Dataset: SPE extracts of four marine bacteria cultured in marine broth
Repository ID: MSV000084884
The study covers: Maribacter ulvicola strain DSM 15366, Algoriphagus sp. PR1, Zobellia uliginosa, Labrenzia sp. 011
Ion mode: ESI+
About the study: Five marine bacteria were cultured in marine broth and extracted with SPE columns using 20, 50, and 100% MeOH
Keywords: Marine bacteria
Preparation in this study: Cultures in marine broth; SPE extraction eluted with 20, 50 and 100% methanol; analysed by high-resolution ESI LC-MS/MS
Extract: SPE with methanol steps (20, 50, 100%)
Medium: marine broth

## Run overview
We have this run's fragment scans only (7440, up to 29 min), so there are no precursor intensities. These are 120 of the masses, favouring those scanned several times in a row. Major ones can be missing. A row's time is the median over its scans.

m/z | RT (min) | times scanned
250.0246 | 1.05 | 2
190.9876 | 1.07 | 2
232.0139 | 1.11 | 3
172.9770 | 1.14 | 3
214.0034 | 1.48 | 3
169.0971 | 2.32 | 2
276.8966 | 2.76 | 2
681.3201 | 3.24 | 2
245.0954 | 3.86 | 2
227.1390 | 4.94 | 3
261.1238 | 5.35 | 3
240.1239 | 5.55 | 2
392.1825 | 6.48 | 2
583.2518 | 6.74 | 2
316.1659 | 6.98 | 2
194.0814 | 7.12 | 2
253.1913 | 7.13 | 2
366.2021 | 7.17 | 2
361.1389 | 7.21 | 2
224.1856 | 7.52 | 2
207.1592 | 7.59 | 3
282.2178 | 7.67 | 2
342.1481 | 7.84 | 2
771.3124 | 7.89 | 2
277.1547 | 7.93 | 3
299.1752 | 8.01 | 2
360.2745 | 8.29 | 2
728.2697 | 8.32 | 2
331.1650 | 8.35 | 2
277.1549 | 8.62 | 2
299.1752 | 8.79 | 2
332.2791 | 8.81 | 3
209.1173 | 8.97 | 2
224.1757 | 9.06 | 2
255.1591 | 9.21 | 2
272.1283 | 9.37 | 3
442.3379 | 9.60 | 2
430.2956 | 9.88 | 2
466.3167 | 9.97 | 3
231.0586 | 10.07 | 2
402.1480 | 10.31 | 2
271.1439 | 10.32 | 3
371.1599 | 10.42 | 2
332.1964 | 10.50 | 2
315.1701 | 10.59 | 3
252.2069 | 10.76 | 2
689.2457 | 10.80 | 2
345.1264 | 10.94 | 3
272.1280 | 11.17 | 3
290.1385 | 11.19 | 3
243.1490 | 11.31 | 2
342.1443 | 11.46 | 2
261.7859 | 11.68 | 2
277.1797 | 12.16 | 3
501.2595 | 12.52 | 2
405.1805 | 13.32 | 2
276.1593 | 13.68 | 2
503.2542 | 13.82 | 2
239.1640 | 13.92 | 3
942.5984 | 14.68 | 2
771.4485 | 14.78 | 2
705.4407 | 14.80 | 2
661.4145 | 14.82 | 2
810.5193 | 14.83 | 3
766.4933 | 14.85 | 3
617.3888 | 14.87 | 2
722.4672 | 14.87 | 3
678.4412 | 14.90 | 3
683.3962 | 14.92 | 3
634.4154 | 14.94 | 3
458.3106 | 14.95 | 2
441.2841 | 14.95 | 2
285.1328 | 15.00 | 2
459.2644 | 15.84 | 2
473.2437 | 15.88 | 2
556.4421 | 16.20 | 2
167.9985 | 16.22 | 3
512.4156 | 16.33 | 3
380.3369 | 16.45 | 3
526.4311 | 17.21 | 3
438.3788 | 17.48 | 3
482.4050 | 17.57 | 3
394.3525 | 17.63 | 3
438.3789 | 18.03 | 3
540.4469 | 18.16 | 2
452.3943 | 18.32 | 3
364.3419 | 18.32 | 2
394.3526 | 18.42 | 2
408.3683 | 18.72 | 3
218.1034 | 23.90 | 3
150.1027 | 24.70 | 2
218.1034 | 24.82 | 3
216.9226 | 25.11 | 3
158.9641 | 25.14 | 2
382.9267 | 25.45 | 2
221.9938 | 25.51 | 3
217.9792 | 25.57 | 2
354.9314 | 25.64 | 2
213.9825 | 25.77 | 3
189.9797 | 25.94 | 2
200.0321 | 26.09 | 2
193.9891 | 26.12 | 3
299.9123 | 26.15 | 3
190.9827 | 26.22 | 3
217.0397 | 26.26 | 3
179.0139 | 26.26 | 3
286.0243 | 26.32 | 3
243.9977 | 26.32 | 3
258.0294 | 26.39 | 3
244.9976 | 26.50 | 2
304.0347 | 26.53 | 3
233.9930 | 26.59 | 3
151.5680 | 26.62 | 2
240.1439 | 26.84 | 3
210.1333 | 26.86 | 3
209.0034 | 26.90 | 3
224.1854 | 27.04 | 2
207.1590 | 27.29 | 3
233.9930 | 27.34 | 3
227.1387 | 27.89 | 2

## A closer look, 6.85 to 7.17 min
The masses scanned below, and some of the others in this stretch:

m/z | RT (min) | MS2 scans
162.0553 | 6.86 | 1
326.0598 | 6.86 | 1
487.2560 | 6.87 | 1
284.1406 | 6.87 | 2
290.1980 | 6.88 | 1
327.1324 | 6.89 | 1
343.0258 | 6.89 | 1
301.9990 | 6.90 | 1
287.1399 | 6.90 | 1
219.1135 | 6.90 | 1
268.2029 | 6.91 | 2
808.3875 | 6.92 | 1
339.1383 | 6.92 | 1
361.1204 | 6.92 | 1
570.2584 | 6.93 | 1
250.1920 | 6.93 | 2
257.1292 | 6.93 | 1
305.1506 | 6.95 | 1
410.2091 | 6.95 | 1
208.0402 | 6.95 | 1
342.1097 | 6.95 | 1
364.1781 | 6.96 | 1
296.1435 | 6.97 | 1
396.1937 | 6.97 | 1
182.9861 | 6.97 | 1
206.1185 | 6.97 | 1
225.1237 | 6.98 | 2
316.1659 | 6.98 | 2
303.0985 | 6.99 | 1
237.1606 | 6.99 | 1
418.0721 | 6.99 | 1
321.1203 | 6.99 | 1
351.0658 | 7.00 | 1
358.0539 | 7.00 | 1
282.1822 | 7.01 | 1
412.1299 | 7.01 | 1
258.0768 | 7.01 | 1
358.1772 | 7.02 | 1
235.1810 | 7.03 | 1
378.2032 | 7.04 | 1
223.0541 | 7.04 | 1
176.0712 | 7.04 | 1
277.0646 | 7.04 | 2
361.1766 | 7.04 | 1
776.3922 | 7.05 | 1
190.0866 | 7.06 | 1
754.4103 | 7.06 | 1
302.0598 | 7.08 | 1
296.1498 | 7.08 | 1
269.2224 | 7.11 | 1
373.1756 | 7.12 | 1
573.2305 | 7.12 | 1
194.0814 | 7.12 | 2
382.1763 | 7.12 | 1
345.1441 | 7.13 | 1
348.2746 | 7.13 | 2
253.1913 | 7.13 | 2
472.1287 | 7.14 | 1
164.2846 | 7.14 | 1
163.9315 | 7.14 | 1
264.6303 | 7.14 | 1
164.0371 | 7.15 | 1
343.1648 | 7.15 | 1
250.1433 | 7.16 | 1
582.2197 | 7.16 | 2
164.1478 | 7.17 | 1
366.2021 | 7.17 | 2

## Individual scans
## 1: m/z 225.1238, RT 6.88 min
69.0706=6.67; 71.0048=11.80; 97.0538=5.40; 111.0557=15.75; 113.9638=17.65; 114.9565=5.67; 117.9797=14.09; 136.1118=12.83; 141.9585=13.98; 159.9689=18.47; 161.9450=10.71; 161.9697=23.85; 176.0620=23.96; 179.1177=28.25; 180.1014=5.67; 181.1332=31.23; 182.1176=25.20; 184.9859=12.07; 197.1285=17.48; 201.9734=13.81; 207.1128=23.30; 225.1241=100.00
Best ion formula, uncertain: C11H17N2O3+.

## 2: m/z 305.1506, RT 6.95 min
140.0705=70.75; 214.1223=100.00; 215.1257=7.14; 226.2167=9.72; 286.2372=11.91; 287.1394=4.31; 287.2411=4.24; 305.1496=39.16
Formula candidates: C16H21N2O4+ 0.31.

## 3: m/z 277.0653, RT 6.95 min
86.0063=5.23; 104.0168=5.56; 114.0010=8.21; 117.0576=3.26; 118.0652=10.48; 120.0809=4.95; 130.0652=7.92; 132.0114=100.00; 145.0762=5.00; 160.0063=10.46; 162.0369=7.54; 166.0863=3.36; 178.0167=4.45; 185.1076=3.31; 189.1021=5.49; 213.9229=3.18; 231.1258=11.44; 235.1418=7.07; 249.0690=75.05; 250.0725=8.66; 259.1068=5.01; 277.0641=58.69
C13H13N2O3S+; most likely C13H12N2O3S as [M+H]+. No structure assigned. Confidence 0.85.
Structure candidates for C13H12N2O3S [M+H]+, most likely first:
  O=C(O)C1CSC(c2c[nH]c3ccccc23)C(=O)N1 (in silico): 9%
  O=C(O)C1CSC(=O)C(c2c[nH]c3ccccc23)N1 (in silico): 4%
  other: 87%
Peak formulas, by exact mass:
  86.0063: C3H4NS+ (loss of C10H9NO3)
  104.0168: C3H6NOS+ (loss of C10H7NO2)
  114.0010: C4H4NOS+ (loss of C9H9NO2)
  118.0652: C8H8N+ (loss of C5H5NO3S)
  120.0809: C8H10N+ (loss of C5H3NO3S)
  130.0652: C9H8N+ (loss of C4H5NO3S)
  132.0114: C4H6NO2S+ (loss of C9H7NO)
  145.0762: C9H9N2+ (loss of C4H4O3S)
  160.0063: C5H6NO3S+ (loss of C8H7N)
  162.0369: C9H8NS+ (loss of C4H5NO3)
  189.1021: C11H13N2O+ (loss of C2O2S)
  249.0690: C12H13N2O2S+ (loss of CO)
  277.0641: precursor

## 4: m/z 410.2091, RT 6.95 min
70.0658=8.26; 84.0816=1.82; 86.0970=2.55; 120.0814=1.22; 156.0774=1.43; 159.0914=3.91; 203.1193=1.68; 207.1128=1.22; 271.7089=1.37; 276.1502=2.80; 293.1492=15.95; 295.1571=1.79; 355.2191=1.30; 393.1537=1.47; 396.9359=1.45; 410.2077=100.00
Low-mass fragments fit 159.0914 C10H11N2+, 120.0814 C8H10N+, 86.0970 C5H12N+, 84.0816 C5H10N+, 70.0658 C4H8N+. Commonly read as 159.0914 (tryptophan immonium), 86.0970 (leucine or isoleucine immonium), 70.0658 (proline immonium), though other structures fit.

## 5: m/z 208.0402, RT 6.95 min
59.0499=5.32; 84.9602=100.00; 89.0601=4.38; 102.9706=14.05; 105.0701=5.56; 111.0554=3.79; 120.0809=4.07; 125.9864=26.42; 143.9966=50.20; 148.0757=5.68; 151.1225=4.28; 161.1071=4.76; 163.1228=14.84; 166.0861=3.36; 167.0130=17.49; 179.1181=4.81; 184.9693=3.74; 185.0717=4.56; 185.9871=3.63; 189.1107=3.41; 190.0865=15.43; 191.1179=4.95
Reads as inorganic or metal-containing ion. Confidence 0.80.

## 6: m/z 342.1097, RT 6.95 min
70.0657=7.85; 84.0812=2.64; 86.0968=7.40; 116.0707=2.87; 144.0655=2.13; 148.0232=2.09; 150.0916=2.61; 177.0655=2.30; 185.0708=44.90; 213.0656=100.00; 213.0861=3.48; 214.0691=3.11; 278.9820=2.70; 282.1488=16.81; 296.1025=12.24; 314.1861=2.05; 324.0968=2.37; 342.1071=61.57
C17H16N3O5+; most likely C17H15N3O5 as [M+H]+. No structure assigned. Confidence 0.95. Likely class: Carboxylic acids and derivatives.
Structure candidates for C17H15N3O5 [M+H]+, most likely first:
  O=C(O)CCC(NC(=O)c1nccc2c1[nH]c1ccccc12)C(=O)O (in silico): 14%
  O=C(O)CCC(NC(=O)c1cc2c(cn1)[nH]c1ccccc12)C(=O)O (in silico): 9%
  other: 77%
Peak formulas, by exact mass:
  70.0657: C4H8N+
  185.0708: C11H9N2O+ (loss of C6H7NO4)
  213.0656: C12H9N2O2+ (loss of C5H7NO3)
  296.1025: C16H14N3O3+ (loss of CH2O2)
  342.1071: precursor

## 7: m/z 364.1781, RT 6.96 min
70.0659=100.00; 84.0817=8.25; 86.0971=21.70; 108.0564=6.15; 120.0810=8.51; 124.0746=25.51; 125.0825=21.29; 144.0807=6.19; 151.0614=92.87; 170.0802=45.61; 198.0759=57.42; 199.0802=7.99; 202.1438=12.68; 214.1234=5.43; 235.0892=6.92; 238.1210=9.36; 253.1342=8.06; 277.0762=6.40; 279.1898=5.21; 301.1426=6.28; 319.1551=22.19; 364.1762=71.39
Losses from the precursor: CH3NO to 319.1551. Low-mass fragments fit 144.0807 C10H10N+, 120.0810 C8H10N+, 86.0971 C5H12N+, 70.0659 C4H8N+. Commonly read as 86.0971 (leucine or isoleucine immonium), 70.0659 (proline immonium), though other structures fit.

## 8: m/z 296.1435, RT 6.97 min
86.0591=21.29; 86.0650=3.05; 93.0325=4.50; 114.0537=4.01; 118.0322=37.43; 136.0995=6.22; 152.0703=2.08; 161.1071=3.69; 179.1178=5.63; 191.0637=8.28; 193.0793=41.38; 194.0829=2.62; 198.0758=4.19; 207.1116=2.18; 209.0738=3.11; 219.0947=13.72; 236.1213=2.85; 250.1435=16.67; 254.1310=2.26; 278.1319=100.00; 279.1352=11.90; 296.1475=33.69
Best ion formula, uncertain: C14H22N3O2S+. Another ion of the same compound would help confirm this. Confidence 0.78.
Peak formulas, by exact mass:
  86.0591: C4H8NO+
  118.0322: C4H8NOS+ (loss of C10H14N2O)
  179.1178: C10H15N2O+ (loss of C4H7NOS)
  191.0637: C10H11N2S+ (loss of C4H11NO2)
  193.0793: C10H13N2S+ (loss of C4H9NO2)
  219.0947: C12H15N2S+ (loss of C2H7NO2)
  278.1319: C14H20N3OS+ (loss of H2O)

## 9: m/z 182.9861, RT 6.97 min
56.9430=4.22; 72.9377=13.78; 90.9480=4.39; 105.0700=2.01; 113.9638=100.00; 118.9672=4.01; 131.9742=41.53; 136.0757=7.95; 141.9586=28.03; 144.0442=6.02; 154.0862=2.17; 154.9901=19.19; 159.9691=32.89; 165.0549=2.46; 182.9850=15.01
Reads as inorganic or metal-containing ion. Confidence 0.80.

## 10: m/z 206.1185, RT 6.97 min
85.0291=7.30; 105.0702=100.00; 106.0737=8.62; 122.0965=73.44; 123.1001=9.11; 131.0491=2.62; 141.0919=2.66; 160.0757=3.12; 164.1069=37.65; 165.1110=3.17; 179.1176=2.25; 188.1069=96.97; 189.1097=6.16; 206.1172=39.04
C12H16NO2+; most likely C12H15NO2 as [M+H]+. No structure assigned. Confidence 0.97.
Peak formulas, by exact mass:
  85.0291: C4H5O2+ (loss of C8H11N)
  105.0702: C8H9+ (loss of C4H7NO2)
  122.0965: C8H12N+ (loss of C4H4O2)
  164.1069: C10H14NO+ (loss of C2H2O)
  188.1069: C12H14NO+ (loss of H2O)
  206.1172: precursor

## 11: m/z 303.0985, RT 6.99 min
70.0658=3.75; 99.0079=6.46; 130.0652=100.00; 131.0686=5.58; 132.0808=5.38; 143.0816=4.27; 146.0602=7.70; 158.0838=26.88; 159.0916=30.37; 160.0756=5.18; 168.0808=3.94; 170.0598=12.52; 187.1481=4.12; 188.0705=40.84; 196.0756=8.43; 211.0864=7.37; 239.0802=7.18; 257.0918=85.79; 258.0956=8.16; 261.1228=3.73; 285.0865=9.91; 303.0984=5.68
C15H15N2O5+; most likely C15H14N2O5 as [M+H]+. No structure assigned. Confidence 0.98.
Structure candidates for C15H14N2O5 [M+H]+, most likely first:
  O=C(O)C=CC(=O)NC(Cc1c[nH]c2ccccc12)C(=O)O (in silico): 12%
  other: 88%
Peak formulas, by exact mass:
  99.0079: C4H3O3+
  130.0652: C9H8N+ (loss of C6H7NO5)
  132.0808: C9H10N+ (loss of C6H5NO5)
  146.0602: C9H8NO+ (loss of C6H7NO4)
  158.0838: C10H10N2+•
  159.0916: C10H11N2+ (loss of C5H4O5)
  160.0756: C10H10NO+ (loss of C5H5NO4)
  170.0598: C11H8NO+ (loss of C4H7NO4)
  188.0705: C11H10NO2+ (loss of C4H5NO3)
  196.0756: C13H10NO+ (loss of C2H5NO4)
  211.0864: C13H11N2O+ (loss of C2H4O4)
  239.0802: C14H11N2O2+ (loss of CH2O2 + H2O)
  257.0918: C14H13N2O3+ (loss of CH2O2)
  285.0865: C15H13N2O4+ (loss of H2O)
  303.0984: precursor

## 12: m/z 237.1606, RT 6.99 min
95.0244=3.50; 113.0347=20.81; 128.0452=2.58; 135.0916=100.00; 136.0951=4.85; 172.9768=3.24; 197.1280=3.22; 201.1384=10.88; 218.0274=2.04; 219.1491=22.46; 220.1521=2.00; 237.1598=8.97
Best ion formula, uncertain: C13H21N2O2+. Confidence 0.73.
Peak formulas, by exact mass:
  113.0347: C4H5N2O2+ (loss of C9H16)
  135.0916: C8H11N2+ (loss of C5H10O2)
  201.1384: C13H17N2+ (loss of 2 H2O)
  219.1491: C13H19N2O+ (loss of H2O)
  237.1598: precursor

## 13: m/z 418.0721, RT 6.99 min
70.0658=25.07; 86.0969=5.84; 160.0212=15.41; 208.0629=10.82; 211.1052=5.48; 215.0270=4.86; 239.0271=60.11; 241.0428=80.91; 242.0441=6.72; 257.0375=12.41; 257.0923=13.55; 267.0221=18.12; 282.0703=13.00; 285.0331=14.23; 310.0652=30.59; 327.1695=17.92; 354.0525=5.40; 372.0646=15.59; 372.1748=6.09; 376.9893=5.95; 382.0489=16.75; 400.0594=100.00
Low-mass fragments fit 86.0969 C5H12N+, 70.0658 C4H8N+. Commonly read as 70.0658 (proline immonium), though other structures fit. Formula candidates: C17H21ClNO7S+ 0.34.

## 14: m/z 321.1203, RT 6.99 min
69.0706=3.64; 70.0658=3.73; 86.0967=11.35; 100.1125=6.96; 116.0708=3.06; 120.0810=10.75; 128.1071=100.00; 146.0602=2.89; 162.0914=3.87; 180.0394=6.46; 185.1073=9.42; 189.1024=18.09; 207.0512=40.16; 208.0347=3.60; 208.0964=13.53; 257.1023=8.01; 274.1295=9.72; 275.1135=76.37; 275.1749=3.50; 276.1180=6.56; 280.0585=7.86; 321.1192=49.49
Losses from the precursor: CH2O2 to 275.1135. Low-mass fragments fit 128.1071 C7H14NO+, 120.0810 C8H10N+, 100.1125 C6H14N+, 86.0967 C5H12N+. Formula candidates: C14H17N4O5+ 0.43.

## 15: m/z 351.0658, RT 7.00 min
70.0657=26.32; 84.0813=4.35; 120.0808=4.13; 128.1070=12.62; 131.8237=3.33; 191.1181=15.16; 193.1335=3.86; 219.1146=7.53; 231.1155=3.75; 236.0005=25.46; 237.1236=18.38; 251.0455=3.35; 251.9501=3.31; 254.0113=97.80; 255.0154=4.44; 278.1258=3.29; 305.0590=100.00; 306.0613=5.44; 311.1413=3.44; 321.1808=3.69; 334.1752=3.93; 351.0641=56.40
[M+H]+ of C17H16Cl2N2O2; best candidate, uncertain: Cc1ccc(C2N(c3ccc(Cl)c(Cl)c3)C(=O)C3CCCN32)o1. Confidence 0.70.
Structure candidates for C17H16Cl2N2O2 [M+H]+, most likely first:
  Cc1ccc(C2N(c3ccc(Cl)c(Cl)c3)C(=O)C3CCCN32)o1: 70%
  other: 30%
Peak formulas, by exact mass:
  70.0657: C4H8N+
  84.0813: C5H10N+
  120.0808: C8H10N+
  128.1070: C7H14NO+
  191.1181: C11H15N2O+ (loss of C6H2Cl2O)
  305.0590: C16H15Cl2N2+ (loss of CH2O2)
  351.0641: precursor

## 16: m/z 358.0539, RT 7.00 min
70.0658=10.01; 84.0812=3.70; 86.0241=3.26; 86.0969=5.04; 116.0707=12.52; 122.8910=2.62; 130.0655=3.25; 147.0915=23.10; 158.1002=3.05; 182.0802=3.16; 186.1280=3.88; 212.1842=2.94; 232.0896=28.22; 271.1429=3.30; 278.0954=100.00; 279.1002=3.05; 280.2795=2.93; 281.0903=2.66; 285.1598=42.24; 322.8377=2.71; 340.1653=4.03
Low-mass fragments fit 147.0915 C9H11N2+, 116.0707 C5H10NO2+, 86.0969 C5H12N+, 70.0658 C4H8N+.

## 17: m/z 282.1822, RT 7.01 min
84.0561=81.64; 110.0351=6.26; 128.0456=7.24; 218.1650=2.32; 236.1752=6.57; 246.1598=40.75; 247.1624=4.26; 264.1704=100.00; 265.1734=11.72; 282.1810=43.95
C14H24N3O3+; most likely C14H23N3O3 as [M+H]+. No structure assigned. Confidence 0.73.
Structure candidates for C14H23N3O3 [M+H]+, most likely first:
  CC(CCCCCCC(=O)c1[nH]cnc1N)CC(=O)O (in silico): 9%
  CCC(CCCCCCC(=O)c1[nH]cnc1N)C(=O)O (in silico): 4%
  other: 87%
Peak formulas, by exact mass:
  84.0561: C3H6N3+ (loss of C11H18O3)
  110.0351: C4H4N3O+ (loss of C10H20O2)
  128.0456: C4H6N3O2+ (loss of C10H18O)
  236.1752: C13H22N3O+ (loss of CH2O2)
  246.1598: C14H20N3O+ (loss of 2 H2O)
  264.1704: C14H22N3O2+ (loss of H2O)
  282.1810: precursor

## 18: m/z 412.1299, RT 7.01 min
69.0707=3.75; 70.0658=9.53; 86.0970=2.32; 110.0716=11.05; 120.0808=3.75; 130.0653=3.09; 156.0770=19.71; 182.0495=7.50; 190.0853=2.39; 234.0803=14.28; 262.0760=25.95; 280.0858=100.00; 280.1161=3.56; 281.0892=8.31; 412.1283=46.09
C16H22N5O6S+; most likely C16H21N5O6S as [M+H]+. No structure assigned. Confidence 0.92.
Structure candidates for C16H21N5O6S [M+H]+, most likely first:
  CSc1nc(NCC=C(C)C(=O)O)c2ncn(C3OC(CO)C(O)C3O)c2n1 (in silico): 15%
  other: 85%
Peak formulas, by exact mass:
  70.0658: C4H8N+
  110.0716: C5H8N3+
  156.0770: C6H10N3O2+
  182.0495: C6H8N5S+
  262.0760: C11H12N5OS+ (loss of C5H10O5)
  280.0858: C11H14N5O2S+ (loss of C5H8O4)
  412.1283: precursor

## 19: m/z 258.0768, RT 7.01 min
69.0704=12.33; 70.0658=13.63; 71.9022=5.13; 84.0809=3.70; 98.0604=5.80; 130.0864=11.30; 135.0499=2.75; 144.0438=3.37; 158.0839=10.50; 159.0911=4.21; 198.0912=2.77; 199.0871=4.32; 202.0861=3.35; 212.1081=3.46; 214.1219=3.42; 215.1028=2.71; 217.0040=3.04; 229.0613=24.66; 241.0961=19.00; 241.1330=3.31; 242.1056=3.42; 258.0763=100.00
Low-mass fragments fit 70.0658 C4H8N+. Commonly read as 70.0658 (proline immonium), though other structures fit.

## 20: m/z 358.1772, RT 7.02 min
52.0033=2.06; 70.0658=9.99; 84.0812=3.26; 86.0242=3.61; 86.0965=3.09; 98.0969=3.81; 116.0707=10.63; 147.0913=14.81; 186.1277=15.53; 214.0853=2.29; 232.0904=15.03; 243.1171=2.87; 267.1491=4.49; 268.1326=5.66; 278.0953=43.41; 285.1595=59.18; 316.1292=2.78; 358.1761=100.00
Low-mass fragments fit 147.0913 C9H11N2+, 116.0707 C5H10NO2+, 98.0969 C6H12N+, 86.0965 C5H12N+, 86.0242 C3H4NO2+, 84.0812 C5H10N+, 70.0658 C4H8N+. Commonly read as 70.0658 (proline immonium), though other structures fit.

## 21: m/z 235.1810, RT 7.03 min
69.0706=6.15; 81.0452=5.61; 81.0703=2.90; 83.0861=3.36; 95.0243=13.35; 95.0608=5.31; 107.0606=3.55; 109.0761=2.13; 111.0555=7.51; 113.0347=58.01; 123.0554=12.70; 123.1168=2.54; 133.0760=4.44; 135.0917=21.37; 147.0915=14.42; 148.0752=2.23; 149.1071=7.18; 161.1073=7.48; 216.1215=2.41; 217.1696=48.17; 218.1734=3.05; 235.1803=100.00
Best ion formula, uncertain: C14H23N2O+. Confidence 0.81.
Peak formulas, by exact mass:
  69.0706: C5H9+ (loss of C9H14N2O)
  81.0452: C4H5N2+ (loss of C10H18O)
  81.0703: C6H9+ (loss of C8H14N2O)
  83.0861: C6H11+ (loss of C8H12N2O)
  95.0243: C4H3N2O+ (loss of C10H20)
  95.0608: C5H7N2+ (loss of C9H16O)
  107.0606: C6H7N2+ (loss of C8H16O)
  111.0555: C5H7N2O+ (loss of C9H16)
  123.0554: C6H7N2O+ (loss of C8H16)
  123.1168: C9H15+ (loss of C5H8N2O)
  133.0760: C8H9N2+ (loss of C6H14O)
  135.0917: C8H11N2+ (loss of C6H12O)
  147.0915: C9H11N2+ (loss of C5H12O)
  149.1071: C9H13N2+ (loss of C5H10O)
  161.1073: C10H13N2+ (loss of C4H10O)
  217.1696: C14H21N2+ (loss of H2O)
  235.1803: precursor

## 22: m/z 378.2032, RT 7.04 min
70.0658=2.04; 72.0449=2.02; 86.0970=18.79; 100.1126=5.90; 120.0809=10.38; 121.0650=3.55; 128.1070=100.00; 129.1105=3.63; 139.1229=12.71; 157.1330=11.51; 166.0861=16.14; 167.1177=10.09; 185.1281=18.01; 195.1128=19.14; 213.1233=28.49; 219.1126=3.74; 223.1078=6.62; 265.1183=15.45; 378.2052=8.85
C19H28N3O5+; most likely C19H27N3O5 as [M+H]+. No structure assigned. Confidence 0.76.
Peak formulas, by exact mass:
  86.0970: C5H12N+
  100.1126: C6H14N+
  120.0809: C8H10N+
  128.1070: C7H14NO+
  139.1229: C8H15N2+
  157.1330: C8H17N2O+
  166.0861: C9H12NO2+
  167.1177: C9H15N2O+
  185.1281: C9H17N2O2+ (loss of C10H11NO3)
  195.1128: C10H15N2O2+ (loss of C9H13NO3)
  213.1233: C10H17N2O3+ (loss of C9H11NO2)
  223.1078: C11H15N2O3+ (loss of C8H13NO2)
  265.1183: C13H17N2O4+ (loss of C6H11NO)
  378.2052: precursor

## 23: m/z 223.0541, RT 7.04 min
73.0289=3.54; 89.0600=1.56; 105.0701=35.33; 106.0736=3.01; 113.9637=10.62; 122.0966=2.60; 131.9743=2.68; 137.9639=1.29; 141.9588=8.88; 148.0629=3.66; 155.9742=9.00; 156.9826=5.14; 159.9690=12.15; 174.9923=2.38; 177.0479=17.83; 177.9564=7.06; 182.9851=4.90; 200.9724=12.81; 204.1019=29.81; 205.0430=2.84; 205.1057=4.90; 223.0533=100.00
Losses from the precursor: CH2O2 to 177.0479. Low-mass fragments fit 105.0701 C8H9+.

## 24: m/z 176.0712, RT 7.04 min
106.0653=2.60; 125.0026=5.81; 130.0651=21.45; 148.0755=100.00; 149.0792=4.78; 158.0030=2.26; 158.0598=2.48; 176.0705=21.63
Ion formula C10H10NO2+; adduct and structure open. Confidence 0.98.
Peak formulas, by exact mass:
  130.0651: C9H8N+ (loss of CH2O2)
  148.0755: C9H10NO+ (loss of CO)
  176.0705: precursor

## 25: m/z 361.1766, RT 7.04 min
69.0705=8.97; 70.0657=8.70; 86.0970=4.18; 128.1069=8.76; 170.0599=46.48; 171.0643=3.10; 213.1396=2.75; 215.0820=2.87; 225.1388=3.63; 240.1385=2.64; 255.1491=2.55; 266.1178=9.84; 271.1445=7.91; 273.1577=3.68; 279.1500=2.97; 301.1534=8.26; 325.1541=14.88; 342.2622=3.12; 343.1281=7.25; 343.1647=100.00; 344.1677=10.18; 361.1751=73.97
C19H25N2O5+; most likely C19H24N2O5 as [M+H]+. No structure assigned. Confidence 0.75.
Peak formulas, by exact mass:
  69.0705: C5H9+
  70.0657: C4H8N+
  86.0970: C5H12N+
  128.1069: C7H14NO+
  170.0599: C11H8NO+ (loss of C8H17NO4)
  266.1178: C17H16NO2+
  271.1445: C16H19N2O2+ (loss of C3H6O3)
  301.1534: C17H21N2O3+ (loss of C2H4O2)
  325.1541: C19H21N2O3+ (loss of 2 H2O)
  343.1647: C19H23N2O4+ (loss of H2O)
  361.1751: precursor

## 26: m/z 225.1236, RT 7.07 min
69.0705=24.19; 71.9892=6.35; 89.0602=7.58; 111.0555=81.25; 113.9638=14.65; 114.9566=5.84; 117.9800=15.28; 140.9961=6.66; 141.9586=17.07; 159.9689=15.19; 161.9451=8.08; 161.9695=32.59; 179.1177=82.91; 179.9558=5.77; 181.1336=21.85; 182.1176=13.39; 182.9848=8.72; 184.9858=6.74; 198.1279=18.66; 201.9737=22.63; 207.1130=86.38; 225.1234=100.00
C11H17N2O3+; most likely C11H16N2O3 as [M+H]+. No structure assigned. Confidence 0.81.
Peak formulas, by exact mass:
  69.0705: C5H9+ (loss of C6H8N2O3)
  111.0555: C5H7N2O+ (loss of C6H10O2)
  179.1177: C10H15N2O+ (loss of CH2O2)
  181.1336: C10H17N2O+ (loss of CO2)
  182.1176: C10H16NO2+ (loss of HNCO)
  207.1130: C11H15N2O2+ (loss of H2O)
  225.1234: precursor

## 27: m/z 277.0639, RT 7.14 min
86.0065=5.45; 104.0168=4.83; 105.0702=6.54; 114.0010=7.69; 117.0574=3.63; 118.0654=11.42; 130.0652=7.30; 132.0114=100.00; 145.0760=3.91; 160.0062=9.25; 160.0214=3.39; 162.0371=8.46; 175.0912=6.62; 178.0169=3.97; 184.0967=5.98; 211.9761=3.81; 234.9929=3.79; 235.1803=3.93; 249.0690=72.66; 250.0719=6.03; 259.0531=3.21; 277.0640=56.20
C13H13N2O3S+; most likely C13H12N2O3S as [M+H]+. No structure assigned. Confidence 0.85.
Structure candidates for C13H12N2O3S [M+H]+, most likely first:
  O=C(O)C1CSC(c2c[nH]c3ccccc23)C(=O)N1 (in silico): 9%
  O=C(O)C1CSC(=O)C(c2c[nH]c3ccccc23)N1 (in silico): 4%
  other: 87%
Peak formulas, by exact mass:
  86.0065: C3H4NS+ (loss of C10H9NO3)
  104.0168: C3H6NOS+ (loss of C10H7NO2)
  105.0702: C8H9+ (loss of C5H4N2O3S)
  114.0010: C4H4NOS+ (loss of C9H9NO2)
  118.0654: C8H8N+ (loss of C5H5NO3S)
  130.0652: C9H8N+ (loss of C4H5NO3S)
  132.0114: C4H6NO2S+ (loss of C9H7NO)
  160.0062: C5H6NO3S+ (loss of C8H7N)
  162.0371: C9H8NS+ (loss of C4H5NO3)
  249.0690: C12H13N2O2S+ (loss of CO)
  277.0640: precursor

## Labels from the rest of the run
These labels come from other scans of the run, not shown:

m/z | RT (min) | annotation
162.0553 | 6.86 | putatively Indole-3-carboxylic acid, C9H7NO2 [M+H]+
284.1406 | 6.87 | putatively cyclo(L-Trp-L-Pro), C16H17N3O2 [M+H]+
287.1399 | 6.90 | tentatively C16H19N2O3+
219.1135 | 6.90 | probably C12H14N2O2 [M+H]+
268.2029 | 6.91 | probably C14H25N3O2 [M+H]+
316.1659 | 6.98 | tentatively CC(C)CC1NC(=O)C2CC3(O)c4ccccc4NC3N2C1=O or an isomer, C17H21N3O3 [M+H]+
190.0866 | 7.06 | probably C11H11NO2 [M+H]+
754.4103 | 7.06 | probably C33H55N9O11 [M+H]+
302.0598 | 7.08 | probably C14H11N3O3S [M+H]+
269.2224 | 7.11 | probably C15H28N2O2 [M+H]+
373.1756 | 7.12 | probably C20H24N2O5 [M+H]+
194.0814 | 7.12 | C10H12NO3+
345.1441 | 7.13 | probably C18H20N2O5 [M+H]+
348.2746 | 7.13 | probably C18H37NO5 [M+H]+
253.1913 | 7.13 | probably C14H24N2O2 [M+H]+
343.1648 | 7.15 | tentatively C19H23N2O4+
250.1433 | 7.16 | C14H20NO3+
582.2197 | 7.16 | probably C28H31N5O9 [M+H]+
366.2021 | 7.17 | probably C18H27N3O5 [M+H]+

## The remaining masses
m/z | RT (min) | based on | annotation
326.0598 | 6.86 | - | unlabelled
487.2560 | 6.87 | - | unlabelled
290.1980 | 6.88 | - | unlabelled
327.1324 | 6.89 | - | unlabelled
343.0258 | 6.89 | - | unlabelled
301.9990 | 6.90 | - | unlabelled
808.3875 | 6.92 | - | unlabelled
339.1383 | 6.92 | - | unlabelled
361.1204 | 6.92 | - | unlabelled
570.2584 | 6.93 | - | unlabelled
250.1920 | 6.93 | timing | probably [M+H-H2O]+ of the molecule that gives 268.2029 (C14H25N3O2)
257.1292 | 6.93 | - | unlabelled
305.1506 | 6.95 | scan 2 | unlabelled
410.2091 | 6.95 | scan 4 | unlabelled
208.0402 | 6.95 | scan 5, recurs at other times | probably an inorganic or metal-containing ion (perhaps background, or a peak's tail)
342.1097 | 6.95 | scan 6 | probably C17H15N3O5 [M+H]+
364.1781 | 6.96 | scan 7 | unlabelled
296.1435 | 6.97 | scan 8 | tentatively C14H22N3O2S+
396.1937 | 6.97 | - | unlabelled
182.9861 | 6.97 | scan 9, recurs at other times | probably an inorganic or metal-containing ion (perhaps background, or a peak's tail)
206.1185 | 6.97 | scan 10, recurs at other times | probably C12H15NO2 [M+H]+ (perhaps background, or a peak's tail)
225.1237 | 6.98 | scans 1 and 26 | probably C11H16N2O3 [M+H]+
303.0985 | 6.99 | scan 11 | probably C15H14N2O5 [M+H]+
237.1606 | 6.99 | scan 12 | tentatively C13H21N2O2+
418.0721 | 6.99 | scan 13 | unlabelled
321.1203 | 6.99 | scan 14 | unlabelled
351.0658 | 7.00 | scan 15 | tentatively Cc1ccc(C2N(c3ccc(Cl)c(Cl)c3)C(=O)C3CCCN32)o1, C17H16Cl2N2O2 [M+H]+
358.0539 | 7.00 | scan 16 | unlabelled
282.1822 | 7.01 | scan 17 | probably C14H23N3O3 [M+H]+
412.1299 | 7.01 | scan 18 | probably C16H21N5O6S [M+H]+
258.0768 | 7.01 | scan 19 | unlabelled
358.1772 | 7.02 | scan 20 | unlabelled
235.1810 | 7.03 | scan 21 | tentatively C14H23N2O+
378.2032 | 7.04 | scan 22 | probably C19H27N3O5 [M+H]+
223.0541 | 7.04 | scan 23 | unlabelled
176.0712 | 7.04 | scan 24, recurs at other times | C10H10NO2+ (perhaps background, or a peak's tail)
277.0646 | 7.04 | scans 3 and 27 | probably C13H12N2O3S [M+H]+
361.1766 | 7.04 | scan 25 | probably C19H24N2O5 [M+H]+
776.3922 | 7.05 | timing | probably [M+Na]+ of the molecule that gives 754.4103 (C33H55N9O11)
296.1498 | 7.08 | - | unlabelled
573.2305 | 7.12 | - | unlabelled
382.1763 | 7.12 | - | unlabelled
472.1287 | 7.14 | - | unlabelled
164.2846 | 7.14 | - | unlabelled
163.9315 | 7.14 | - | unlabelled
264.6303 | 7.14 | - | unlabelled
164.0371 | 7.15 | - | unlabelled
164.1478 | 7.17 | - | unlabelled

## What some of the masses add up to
- At 6.91 min, 2 masses probably come from one molecule, C14H25N3O2: 268.2029 [M+H]+ and 250.1920 [M+H-H2O]+.
- At 7.06 min, 2 masses probably come from one molecule, C33H55N9O11: 754.4103 [M+H]+ and 776.3922 [M+Na]+.